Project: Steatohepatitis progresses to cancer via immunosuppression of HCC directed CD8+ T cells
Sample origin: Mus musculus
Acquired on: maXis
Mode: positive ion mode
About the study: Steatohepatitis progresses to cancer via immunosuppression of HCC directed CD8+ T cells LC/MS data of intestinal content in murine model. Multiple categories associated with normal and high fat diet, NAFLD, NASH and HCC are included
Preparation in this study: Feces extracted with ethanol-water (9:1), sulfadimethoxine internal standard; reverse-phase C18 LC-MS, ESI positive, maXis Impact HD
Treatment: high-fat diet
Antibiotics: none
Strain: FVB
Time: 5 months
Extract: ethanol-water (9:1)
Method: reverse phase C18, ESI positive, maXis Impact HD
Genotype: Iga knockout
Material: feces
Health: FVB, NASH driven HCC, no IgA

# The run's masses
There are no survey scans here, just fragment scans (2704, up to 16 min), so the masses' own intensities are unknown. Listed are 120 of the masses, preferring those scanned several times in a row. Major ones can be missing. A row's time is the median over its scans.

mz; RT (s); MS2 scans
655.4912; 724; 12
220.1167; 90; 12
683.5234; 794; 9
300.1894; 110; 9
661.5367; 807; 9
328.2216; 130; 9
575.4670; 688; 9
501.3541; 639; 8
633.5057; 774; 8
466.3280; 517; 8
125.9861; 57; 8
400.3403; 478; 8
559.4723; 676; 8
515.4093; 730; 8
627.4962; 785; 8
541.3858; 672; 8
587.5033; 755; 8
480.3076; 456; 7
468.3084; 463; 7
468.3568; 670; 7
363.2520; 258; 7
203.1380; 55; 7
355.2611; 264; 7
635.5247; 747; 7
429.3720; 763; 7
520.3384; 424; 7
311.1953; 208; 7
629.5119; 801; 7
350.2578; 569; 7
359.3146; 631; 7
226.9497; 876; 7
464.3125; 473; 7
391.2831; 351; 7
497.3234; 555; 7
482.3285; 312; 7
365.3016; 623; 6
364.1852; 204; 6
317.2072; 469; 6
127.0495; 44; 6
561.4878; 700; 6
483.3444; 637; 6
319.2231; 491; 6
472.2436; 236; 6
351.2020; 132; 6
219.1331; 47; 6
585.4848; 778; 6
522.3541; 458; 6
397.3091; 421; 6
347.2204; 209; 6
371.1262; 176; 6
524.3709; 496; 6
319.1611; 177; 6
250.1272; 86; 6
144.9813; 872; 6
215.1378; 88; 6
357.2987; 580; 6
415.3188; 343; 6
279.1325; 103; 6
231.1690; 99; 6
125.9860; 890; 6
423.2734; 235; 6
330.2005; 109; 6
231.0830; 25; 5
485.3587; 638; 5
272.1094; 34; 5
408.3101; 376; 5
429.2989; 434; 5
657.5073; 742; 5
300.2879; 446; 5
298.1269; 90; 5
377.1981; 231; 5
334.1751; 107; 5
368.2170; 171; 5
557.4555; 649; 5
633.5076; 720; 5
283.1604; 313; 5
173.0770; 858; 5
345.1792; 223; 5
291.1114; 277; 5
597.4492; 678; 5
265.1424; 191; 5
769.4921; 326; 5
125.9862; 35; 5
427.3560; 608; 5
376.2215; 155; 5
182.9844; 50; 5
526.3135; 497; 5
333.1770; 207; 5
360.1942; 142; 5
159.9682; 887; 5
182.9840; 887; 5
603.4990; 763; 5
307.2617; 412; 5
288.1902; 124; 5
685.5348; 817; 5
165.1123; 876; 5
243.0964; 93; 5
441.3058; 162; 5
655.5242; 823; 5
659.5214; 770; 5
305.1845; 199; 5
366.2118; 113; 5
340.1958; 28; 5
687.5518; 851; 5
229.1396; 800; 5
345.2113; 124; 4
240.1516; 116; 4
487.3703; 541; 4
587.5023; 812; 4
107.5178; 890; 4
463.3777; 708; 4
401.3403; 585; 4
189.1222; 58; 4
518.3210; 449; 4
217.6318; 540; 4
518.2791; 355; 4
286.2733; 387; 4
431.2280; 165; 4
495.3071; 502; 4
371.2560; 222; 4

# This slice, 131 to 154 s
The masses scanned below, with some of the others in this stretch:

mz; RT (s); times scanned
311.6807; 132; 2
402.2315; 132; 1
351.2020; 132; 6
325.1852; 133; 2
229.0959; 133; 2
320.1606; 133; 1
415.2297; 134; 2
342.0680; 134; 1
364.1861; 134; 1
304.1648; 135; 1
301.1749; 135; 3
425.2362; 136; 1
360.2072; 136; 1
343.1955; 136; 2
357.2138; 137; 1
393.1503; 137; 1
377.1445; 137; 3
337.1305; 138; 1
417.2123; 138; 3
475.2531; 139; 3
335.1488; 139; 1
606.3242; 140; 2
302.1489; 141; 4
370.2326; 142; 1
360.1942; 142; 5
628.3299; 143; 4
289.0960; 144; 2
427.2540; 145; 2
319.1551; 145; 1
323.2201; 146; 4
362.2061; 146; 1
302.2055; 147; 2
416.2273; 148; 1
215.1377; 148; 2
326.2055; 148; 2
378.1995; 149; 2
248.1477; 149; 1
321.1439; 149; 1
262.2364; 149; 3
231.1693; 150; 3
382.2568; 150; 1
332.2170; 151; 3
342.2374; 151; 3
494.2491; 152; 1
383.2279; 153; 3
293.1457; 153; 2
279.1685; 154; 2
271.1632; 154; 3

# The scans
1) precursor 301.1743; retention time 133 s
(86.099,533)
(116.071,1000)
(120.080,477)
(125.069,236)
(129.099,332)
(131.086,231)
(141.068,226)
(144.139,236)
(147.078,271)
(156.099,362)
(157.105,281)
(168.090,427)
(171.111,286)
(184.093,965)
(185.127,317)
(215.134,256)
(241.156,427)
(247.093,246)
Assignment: Tentative composition C14H25N2O5+. This ion alone may not settle the call.

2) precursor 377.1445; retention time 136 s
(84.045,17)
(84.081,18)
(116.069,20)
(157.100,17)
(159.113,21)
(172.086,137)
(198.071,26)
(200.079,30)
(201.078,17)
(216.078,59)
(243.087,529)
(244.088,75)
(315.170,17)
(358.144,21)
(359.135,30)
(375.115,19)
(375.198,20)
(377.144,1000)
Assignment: Riboflavin, Cc1cc2nc3c(=O)[nH]c(=O)nc-3n(CC(O)C(O)C(O)CO)c2cc1C; C17H20N4O6, [M+H]+. No standard was run. Class: Pteridines and derivatives.
Structure candidates for C17H20N4O6 [M+H]+, most likely first: Riboflavin, Cc1cc2nc3c(=O)[nH]c(=O)nc-3n(CC(O)C(O)C(O)CO)c2cc1C 90%; not listed 10%
Peak formulas, by exact mass: 377.144: C17H21N4O6+ (precursor); 359.135: C17H19N4O5+ (H2O lost); 216.078: C13H12O3+•; 198.071: C4H12N3O6+; 172.086: C10H10N3+

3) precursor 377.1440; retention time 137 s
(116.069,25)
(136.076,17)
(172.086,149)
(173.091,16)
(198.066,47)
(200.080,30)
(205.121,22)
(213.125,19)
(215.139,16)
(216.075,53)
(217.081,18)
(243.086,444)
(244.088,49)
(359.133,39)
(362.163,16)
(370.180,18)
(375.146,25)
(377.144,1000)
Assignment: Riboflavin, Cc1cc2nc3c(=O)[nH]c(=O)nc-3n(CC(O)C(O)C(O)CO)c2cc1C; C17H20N4O6, [M+H]+. No standard was run. Class: Pteridines and derivatives.
Structure candidates for C17H20N4O6 [M+H]+, most likely first: Riboflavin, Cc1cc2nc3c(=O)[nH]c(=O)nc-3n(CC(O)C(O)C(O)CO)c2cc1C 91%; not listed 9%
Peak formulas, by exact mass: 377.144: C17H21N4O6+ (precursor); 359.133: C17H19N4O5+ (H2O lost); 216.075: C11H10N3O2+; 205.121: C13H17O2+; 200.080: C11H10N3O+; 198.066: C11H8N3O+; 172.086: C10H10N3+

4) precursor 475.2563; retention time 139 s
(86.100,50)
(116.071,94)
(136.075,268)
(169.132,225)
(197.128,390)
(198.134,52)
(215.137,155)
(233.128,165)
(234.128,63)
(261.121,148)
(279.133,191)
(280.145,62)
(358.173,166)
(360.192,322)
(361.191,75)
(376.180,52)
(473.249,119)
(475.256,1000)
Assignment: C24H35N4O6+; most likely C24H34N4O6 as [M+H]+. No structure assigned.
Structure candidates for C24H34N4O6 [M+H]+, most likely first: CC(C)C(N)C(=O)N1CCCC1C(=O)NC(Cc1ccc(O)cc1)C(=O)N1CCCC1C(=O)O (in silico) 12%; not listed 88%
Peak formulas, by exact mass: 475.256: C24H35N4O6+ (precursor); 361.191: C23H25N2O2+; 358.173: C19H24N3O4+; 279.133: C14H19N2O4+; 261.121: C14H17N2O3+; 234.128: C17H16N+; 233.128: C13H17N2O2+; 215.137: C10H19N2O3+; 197.128: C10H17N2O2+; 136.075: C8H10NO+; 116.071: C5H10NO2+

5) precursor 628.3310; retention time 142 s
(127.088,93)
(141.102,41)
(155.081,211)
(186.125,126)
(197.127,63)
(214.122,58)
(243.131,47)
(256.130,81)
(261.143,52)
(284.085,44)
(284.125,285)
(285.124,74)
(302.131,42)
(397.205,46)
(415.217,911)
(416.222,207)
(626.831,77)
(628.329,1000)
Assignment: C27H46N7O10+; most likely C27H45N7O10 as [M+H]+. No structure assigned.
Structure candidates for C27H45N7O10 [M+H]+, most likely first: CCC(C)C(NC(=O)C(CCC(=O)O)NC(=O)CNC(=O)C1CCCN1C(=O)C(NC(=O)C(N)CC(N)=O)C(C)C)C(=O)O (in silico) 8%; CC(C)CC(NC(=O)C(CCC(=O)O)NC(=O)CNC(=O)C1CCCN1C(=O)C(NC(=O)C(N)CC(N)=O)C(C)C)C(=O)O (in silico) 3%; not listed 89%
Peak formulas, by exact mass: 628.329: C27H46N7O10+ (precursor); 415.217: C18H31N4O7+; 285.124: C16H17N2O3+; 214.122: C14H16NO+; 155.081: C7H11N2O2+; 141.102: C7H13N2O+

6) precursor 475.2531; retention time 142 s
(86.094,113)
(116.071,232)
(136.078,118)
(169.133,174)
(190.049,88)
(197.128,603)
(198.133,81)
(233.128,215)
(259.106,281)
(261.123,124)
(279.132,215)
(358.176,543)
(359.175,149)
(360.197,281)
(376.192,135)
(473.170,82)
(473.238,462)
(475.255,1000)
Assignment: C24H35N4O6+; most likely C24H34N4O6 as [M+H]+. No structure assigned.
Structure candidates for C24H34N4O6 [M+H]+, most likely first: CC(C)C(N)C(=O)N1CCCC1C(=O)NC(Cc1ccc(O)cc1)C(=O)N1CCCC1C(=O)O (in silico) 8%; CC(C)C(NC(=O)C1CCCN1C(=O)C(N)Cc1ccc(O)cc1)C(=O)N1CCCC1C(=O)O (in silico) 4%; CC(C)C(NC(=O)C1CCCN1)C(=O)NC(Cc1ccc(O)cc1)C(=O)N1CCCC1C(=O)O (in silico) 3%; not listed 85%
Peak formulas, by exact mass: 475.255: C24H35N4O6+ (precursor); 360.197: C15H28N4O6+•; 359.175: C23H23N2O2+; 358.176: C19H24N3O4+; 279.132: C14H19N2O4+; 261.123: C14H17N2O3+; 259.106: C14H15N2O3+; 233.128: C13H17N2O2+; 197.128: C10H17N2O2+; 190.049: C10H8NO3+; 169.133: C9H17N2O+; 116.071: C5H10NO2+

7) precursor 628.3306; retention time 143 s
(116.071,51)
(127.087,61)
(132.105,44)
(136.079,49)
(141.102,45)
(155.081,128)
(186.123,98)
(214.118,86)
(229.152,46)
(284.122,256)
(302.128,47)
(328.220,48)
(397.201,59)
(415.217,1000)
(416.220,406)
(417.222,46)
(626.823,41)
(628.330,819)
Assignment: C27H46N7O10+; most likely C27H45N7O10 as [M+H]+. No structure assigned.
Structure candidates for C27H45N7O10 [M+H]+, most likely first: CCC(C)C(NC(=O)C(CCC(=O)O)NC(=O)CNC(=O)C1CCCN1C(=O)C(NC(=O)C(N)CC(N)=O)C(C)C)C(=O)O (in silico) 8%; CC(C)CC(NC(=O)C(CCC(=O)O)NC(=O)CNC(=O)C1CCCN1C(=O)C(NC(=O)C(N)CC(N)=O)C(C)C)C(=O)O (in silico) 3%; not listed 89%
Peak formulas, by exact mass: 628.330: C27H46N7O10+ (precursor); 415.217: C18H31N4O7+; 284.122: C12H18N3O5+; 214.118: C9H16N3O3+; 186.123: C8H16N3O2+; 155.081: C7H11N2O2+; 141.102: C7H13N2O+; 127.087: C6H11N2O+; 116.071: C5H10NO2+

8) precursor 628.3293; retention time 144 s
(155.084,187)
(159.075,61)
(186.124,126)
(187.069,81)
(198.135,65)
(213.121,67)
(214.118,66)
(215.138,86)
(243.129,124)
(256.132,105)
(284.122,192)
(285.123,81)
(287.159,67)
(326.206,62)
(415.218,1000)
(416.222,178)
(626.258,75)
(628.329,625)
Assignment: C27H46N7O10+; most likely C27H45N7O10 as [M+H]+. No structure assigned.
Structure candidates for C27H45N7O10 [M+H]+, most likely first: CCC(C)C(NC(=O)C(CCC(=O)O)NC(=O)CNC(=O)C1CCCN1C(=O)C(NC(=O)C(N)CC(N)=O)C(C)C)C(=O)O (in silico) 8%; CC(C)CC(NC(=O)C(CCC(=O)O)NC(=O)CNC(=O)C1CCCN1C(=O)C(NC(=O)C(N)CC(N)=O)C(C)C)C(=O)O (in silico) 3%; not listed 89%
Peak formulas, by exact mass: 628.329: C27H46N7O10+ (precursor); 415.218: C18H31N4O7+; 284.122: C12H18N3O5+; 256.132: C16H18NO2+; 243.129: C6H19N4O6+; 215.138: C10H19N2O3+; 214.118: C9H16N3O3+; 186.124: C8H16N3O2+; 159.075: C6H11N2O3+

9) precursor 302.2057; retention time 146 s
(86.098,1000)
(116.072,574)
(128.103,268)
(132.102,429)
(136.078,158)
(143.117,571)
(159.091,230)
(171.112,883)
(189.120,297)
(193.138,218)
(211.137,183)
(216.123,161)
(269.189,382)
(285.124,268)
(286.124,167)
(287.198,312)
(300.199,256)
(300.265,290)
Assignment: No confident formula. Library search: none.

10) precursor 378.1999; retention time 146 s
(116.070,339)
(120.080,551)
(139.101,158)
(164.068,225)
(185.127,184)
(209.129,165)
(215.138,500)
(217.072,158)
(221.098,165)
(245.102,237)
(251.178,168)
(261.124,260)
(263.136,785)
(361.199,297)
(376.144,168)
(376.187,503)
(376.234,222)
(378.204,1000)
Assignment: By mass alone: 120.080 C8H10N+, 116.070 C5H10NO2+. Ranked ion formulas (unconfirmed): C19H28N3O5+, score 0.08. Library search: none.

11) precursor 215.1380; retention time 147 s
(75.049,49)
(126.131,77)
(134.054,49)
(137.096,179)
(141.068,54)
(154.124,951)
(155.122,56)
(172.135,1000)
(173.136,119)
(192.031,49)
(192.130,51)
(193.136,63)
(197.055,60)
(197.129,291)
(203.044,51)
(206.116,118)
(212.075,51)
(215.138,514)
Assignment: Composition C10H19N2O3+; not identified further. A better scan would help confirm this.

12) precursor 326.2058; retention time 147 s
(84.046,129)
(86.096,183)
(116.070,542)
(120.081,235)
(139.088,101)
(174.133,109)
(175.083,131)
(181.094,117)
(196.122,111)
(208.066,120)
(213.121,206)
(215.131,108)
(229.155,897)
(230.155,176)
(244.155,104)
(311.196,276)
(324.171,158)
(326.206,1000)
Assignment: C16H28N3O4+; most likely C16H27N3O4 as [M+H]+. No structure assigned. A better scan would help confirm this.
Peak formulas, by exact mass: 326.206: C16H28N3O4+ (precursor); 244.155: C12H22NO4+ (C4H6N2 lost); 230.155: C15H20NO+; 229.155: C11H21N2O3+ (C5H7NO lost); 215.131: C14H17NO+•; 213.121: C10H17N2O3+; 120.081: C8H10N+; 116.070: C5H10NO2+; 86.096: C5H12N+

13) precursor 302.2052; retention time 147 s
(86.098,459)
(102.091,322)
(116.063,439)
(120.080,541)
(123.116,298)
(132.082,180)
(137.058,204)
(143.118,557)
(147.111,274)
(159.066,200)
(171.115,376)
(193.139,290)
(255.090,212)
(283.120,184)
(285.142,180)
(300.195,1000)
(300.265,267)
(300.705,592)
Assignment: Composition C14H28N3O4+; not identified further. A better scan would help confirm this. Some main peaks are unassigned, so the spectrum may be mixed.

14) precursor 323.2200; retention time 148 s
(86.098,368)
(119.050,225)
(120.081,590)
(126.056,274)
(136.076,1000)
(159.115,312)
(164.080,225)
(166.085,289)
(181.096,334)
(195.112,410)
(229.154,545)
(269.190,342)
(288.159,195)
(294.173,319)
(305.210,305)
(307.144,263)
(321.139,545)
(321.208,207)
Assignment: Losses from the precursor: H2O to 305.210, 3 H2O to 269.190. By mass alone: 120.081 C8H10N+. No confident formula. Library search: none.

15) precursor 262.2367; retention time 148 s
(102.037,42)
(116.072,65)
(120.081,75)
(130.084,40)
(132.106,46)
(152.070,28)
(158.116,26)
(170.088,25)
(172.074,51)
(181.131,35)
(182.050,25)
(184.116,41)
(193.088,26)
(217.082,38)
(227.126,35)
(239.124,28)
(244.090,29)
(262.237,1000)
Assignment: Tentative composition C14H32NO3+.

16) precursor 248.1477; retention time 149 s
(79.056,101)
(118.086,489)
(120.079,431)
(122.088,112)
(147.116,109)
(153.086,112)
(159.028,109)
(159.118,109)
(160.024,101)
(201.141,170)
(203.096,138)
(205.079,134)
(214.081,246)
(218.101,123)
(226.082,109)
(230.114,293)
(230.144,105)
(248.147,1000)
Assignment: Tentative composition C11H22NO5+. A better scan would help confirm this.

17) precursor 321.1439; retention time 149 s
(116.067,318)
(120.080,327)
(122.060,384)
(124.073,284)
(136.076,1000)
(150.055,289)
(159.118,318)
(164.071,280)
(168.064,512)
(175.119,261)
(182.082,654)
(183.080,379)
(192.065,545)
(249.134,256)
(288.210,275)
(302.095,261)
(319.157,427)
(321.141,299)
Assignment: Tentative composition C16H21N2O5+.

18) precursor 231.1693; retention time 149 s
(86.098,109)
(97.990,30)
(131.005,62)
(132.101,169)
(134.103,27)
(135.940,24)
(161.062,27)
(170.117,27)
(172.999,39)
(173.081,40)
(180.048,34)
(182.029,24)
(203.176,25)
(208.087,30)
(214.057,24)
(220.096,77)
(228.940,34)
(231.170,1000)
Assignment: C11H23N2O3+; most likely C11H22N2O3 as [M+H]+. No structure assigned.

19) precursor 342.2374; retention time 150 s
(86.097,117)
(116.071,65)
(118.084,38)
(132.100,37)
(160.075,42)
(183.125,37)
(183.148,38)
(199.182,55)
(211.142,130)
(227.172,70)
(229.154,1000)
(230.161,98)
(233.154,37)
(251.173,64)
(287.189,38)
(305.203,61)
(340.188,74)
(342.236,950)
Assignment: Likely diprotin A, CCC(C)C(N)C(=O)N1CCCC1C(=O)NC(C(=O)O)C(C)CC or a close isomer (C17H31N3O4, [M+H]+). Class: Carboxylic acids and derivatives.
Structure candidates for C17H31N3O4 [M+H]+, most likely first: diprotin A, CCC(C)C(N)C(=O)N1CCCC1C(=O)NC(C(=O)O)C(C)CC 31%; Leu-Pro-Ile, CCC(C)C(NC(=O)C1CCCN1C(=O)C(N)CC(C)C)C(=O)O 6%; Ile-Pro-Leu, CCC(C)C(N)C(=O)N1CCCC1C(=O)NC(CC(C)C)C(=O)O 4%; Leu-Pro-Leu, CC(C)CC(N)C(=O)N1CCCC1C(=O)NC(CC(C)C)C(=O)O 3%; not listed 56%
Peak formulas, by exact mass: 342.236: C17H32N3O4+ (precursor); 251.173: C14H23N2O2+ (C3H9NO2 lost); 229.154: C11H21N2O3+; 211.142: C11H19N2O2+; 160.075: C10H10NO+; 116.071: C5H10NO2+

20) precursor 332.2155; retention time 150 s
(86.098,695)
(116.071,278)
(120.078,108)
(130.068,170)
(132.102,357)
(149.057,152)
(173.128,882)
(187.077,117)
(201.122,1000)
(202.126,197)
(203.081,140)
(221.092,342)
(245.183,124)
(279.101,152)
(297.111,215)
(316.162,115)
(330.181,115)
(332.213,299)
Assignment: C15H30N3O5+; most likely C15H29N3O5 as [M+H]+. No structure assigned. A better scan would help confirm this.
Structure candidates for C15H29N3O5 [M+H]+, most likely first: Ser-Leu-Leu, CC(C)CC(NC(=O)C(CC(C)C)NC(=O)C(N)CO)C(=O)O 14%; Ser-Ile-Ile, CCC(C)C(NC(=O)C(NC(=O)C(N)CO)C(C)CC)C(=O)O 10%; Ser-Ile-Leu, CCC(C)C(NC(=O)C(N)CO)C(=O)NC(CC(C)C)C(=O)O 8%; Ser-Leu-Ile, CCC(C)C(NC(=O)C(CC(C)C)NC(=O)C(N)CO)C(=O)O 5%; Thr-Val-Leu, CC(C)CC(NC(=O)C(NC(=O)C(N)C(C)O)C(C)C)C(=O)O 5%; not listed 58%
Peak formulas, by exact mass: 201.122: C9H17N2O3+; 173.128: C8H17N2O2+; 149.057: C7H7N3O+•; 132.102: C6H14NO2+; 116.071: C5H10NO2+

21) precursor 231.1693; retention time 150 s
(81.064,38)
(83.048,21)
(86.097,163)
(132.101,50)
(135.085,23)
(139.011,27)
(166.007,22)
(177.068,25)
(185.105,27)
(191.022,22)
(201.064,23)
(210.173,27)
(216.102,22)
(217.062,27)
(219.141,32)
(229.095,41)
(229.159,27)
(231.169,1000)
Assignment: C11H23N2O3+; most likely C11H22N2O3 as [M+H]+. No structure assigned.

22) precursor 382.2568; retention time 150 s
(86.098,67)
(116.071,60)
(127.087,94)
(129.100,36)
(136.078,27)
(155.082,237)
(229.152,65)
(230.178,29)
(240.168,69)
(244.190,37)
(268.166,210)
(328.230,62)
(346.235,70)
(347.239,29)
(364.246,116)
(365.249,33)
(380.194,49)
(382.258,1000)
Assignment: Losses from the precursor: H2O to 364.246, 2 H2O to 346.235. By mass alone: 127.087 C6H11N2O+, 116.071 C5H10NO2+. No confident formula. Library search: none.

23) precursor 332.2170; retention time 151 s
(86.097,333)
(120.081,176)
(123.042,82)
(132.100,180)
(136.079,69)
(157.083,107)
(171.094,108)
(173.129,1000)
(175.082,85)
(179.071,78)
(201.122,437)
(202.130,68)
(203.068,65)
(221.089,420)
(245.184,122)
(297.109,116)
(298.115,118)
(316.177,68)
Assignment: Tentative composition C15H30N3O5+.

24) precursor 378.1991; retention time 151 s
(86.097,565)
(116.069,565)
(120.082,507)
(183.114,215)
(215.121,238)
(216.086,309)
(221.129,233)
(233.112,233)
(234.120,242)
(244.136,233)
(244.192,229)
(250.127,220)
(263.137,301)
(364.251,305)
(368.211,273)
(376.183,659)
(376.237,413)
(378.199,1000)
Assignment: Tentative composition C19H28N3O5+. A better scan would help confirm this.

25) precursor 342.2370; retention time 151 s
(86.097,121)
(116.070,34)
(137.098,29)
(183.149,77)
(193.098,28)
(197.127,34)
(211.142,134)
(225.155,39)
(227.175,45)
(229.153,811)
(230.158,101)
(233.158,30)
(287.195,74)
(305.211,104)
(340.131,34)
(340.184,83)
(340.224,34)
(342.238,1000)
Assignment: Tentatively diprotin A, CCC(C)C(N)C(=O)N1CCCC1C(=O)NC(C(=O)O)C(C)CC or a related isomer (C17H31N3O4, [M+H]+). Class: Carboxylic acids and derivatives.
Structure candidates for C17H31N3O4 [M+H]+, most likely first: diprotin A, CCC(C)C(N)C(=O)N1CCCC1C(=O)NC(C(=O)O)C(C)CC 31%; Leu-Pro-Ile, CCC(C)C(NC(=O)C1CCCN1C(=O)C(N)CC(C)C)C(=O)O 6%; Ile-Pro-Leu, CCC(C)C(N)C(=O)N1CCCC1C(=O)NC(CC(C)C)C(=O)O 4%; CCC(C)C(N)C(=O)N1CCC(C(=O)NC(C(=O)O)C(C)C)CC1 4%; not listed 55%
Peak formulas, by exact mass: 342.238: C17H32N3O4+ (precursor); 287.195: C14H27N2O4+ (C3H5N lost); 229.153: C11H21N2O3+; 227.175: C12H23N2O2+; 211.142: C11H19N2O2+; 197.127: C10H17N2O2+; 183.149: C10H19N2O+; 116.070: C5H10NO2+; 86.097: C5H12N+

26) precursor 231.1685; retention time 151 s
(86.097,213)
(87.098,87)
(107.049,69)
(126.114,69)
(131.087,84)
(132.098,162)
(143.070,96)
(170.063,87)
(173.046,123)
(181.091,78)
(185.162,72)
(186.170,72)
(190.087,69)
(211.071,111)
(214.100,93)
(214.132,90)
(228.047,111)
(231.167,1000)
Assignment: Losses from the precursor: CH2O2 to 185.162. By mass alone: 143.070 C7H11O3+. No confident formula. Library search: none.

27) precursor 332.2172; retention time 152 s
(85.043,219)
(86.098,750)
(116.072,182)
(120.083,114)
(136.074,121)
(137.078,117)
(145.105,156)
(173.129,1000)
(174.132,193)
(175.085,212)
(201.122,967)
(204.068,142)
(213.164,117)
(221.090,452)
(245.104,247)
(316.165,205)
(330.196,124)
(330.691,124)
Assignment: Tentative composition C15H30N3O5+.

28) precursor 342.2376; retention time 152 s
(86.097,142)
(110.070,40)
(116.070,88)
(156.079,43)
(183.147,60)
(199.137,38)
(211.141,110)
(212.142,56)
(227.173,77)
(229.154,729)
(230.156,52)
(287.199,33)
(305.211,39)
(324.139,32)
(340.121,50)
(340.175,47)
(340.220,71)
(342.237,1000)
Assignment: C17H32N3O4+; most likely C17H31N3O4 as [M+H]+. No structure assigned. A better scan would help confirm this.
Structure candidates for C17H31N3O4 [M+H]+, most likely first: diprotin A, CCC(C)C(N)C(=O)N1CCCC1C(=O)NC(C(=O)O)C(C)CC 19%; Leu-Pro-Ile, CCC(C)C(NC(=O)C1CCCN1C(=O)C(N)CC(C)C)C(=O)O 3%; Ile-Pro-Leu, CCC(C)C(N)C(=O)N1CCCC1C(=O)NC(CC(C)C)C(=O)O 3%; not listed 75%
Peak formulas, by exact mass: 342.237: C17H32N3O4+ (precursor); 229.154: C11H21N2O3+; 212.142: C15H18N+; 116.070: C5H10NO2+; 86.097: C5H12N+

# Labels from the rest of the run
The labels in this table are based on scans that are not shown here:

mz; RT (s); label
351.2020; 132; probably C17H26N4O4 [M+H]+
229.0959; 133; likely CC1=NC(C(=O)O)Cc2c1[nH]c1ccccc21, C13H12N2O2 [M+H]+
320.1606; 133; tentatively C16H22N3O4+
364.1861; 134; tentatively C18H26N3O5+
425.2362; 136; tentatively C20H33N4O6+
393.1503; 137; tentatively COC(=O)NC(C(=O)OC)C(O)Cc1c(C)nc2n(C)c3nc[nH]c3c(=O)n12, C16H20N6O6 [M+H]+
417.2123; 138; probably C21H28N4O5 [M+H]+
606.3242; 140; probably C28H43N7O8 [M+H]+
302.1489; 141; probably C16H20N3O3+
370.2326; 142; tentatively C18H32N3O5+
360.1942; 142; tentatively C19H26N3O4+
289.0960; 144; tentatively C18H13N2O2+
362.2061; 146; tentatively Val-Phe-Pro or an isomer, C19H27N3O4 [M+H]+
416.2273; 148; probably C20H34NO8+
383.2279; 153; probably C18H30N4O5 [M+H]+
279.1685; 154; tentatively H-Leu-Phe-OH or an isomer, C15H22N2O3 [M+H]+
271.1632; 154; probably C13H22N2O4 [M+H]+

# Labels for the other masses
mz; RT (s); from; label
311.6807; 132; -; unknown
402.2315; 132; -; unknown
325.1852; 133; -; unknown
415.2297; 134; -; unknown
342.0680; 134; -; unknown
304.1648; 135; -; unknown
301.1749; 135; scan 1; tentatively C14H25N2O5+
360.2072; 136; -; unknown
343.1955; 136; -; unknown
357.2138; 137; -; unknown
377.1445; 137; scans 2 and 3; Riboflavin, C17H20N4O6 [M+H]+
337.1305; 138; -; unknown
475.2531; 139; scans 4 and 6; probably C24H34N4O6 [M+H]+
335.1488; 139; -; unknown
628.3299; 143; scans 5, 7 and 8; probably C27H45N7O10 [M+H]+
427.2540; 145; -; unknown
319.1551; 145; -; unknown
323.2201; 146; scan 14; unknown
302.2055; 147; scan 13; probably C14H28N3O4+ (the spectrum may be mixed)
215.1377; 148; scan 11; probably C10H19N2O3+
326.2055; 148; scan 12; probably C16H27N3O4 [M+H]+
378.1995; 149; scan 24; tentatively C19H28N3O5+
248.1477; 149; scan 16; tentatively C11H22NO5+
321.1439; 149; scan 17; tentatively C16H21N2O5+
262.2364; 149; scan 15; tentatively C14H32NO3+
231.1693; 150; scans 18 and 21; probably C11H22N2O3 [M+H]+
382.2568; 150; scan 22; unknown
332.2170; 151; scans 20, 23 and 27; probably C15H29N3O5 [M+H]+
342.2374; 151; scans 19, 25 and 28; likely diprotin A or an isomer, C17H31N3O4 [M+H]+
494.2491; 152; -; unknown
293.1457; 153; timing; probably [M+Na]+ of the molecule that gives 271.1632 (C13H22N2O4)

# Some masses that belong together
- At 154 s, 2 masses probably come from one molecule, C13H22N2O4: 271.1632 [M+H]+ and 293.1457 [M+Na]+.